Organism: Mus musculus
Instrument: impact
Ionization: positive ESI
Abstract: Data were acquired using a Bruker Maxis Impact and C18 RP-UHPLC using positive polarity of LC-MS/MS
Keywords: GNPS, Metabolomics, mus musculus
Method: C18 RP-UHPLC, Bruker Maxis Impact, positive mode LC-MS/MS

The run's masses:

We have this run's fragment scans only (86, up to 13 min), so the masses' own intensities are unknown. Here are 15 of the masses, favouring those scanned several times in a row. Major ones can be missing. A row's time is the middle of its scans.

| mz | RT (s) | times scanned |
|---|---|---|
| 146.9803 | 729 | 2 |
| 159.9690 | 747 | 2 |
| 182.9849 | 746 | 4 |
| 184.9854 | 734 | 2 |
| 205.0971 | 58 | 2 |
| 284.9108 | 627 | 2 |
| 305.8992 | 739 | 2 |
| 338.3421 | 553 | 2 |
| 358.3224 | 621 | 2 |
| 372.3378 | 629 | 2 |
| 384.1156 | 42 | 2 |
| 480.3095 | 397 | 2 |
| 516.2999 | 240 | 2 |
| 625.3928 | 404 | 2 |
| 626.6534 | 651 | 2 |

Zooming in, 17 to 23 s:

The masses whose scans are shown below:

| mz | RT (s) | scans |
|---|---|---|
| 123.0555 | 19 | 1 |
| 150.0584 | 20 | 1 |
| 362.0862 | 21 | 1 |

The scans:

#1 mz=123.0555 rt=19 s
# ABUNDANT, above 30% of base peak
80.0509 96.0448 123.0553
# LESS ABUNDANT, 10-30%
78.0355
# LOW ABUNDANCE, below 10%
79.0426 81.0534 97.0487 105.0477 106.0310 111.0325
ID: Best ion formula, uncertain: C6H7N2O+. This spectrum alone may not be enough to confirm it.

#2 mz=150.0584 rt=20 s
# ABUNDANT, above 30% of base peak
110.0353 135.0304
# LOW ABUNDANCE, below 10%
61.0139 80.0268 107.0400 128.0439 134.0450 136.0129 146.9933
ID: Composition C5H12NO2S+; not identified further. A better scan would help confirm this. Much of the strong signal is not assigned to this ion.

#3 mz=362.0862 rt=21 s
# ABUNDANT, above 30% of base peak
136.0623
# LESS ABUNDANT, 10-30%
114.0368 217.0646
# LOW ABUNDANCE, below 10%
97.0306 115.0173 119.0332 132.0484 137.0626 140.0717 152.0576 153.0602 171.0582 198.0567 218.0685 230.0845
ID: Likely formula C11H16N5O7P ([M+H]+, ion C11H17N5O7P+). A better scan would help confirm this. Estimated probability 0.91.
Structure candidates for C11H16N5O7P [M+H]+, most likely first:
10% COP(=O)(O)OCC1OC(n2cnc3c(N)ncnc32)C(O)C1O
90% not listed

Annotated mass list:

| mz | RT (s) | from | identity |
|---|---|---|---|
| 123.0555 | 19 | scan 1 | tentatively C6H7N2O+ |
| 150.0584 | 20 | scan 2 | probably C5H12NO2S+ (the spectrum may be mixed) |
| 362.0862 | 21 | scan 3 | probably C11H16N5O7P [M+H]+ |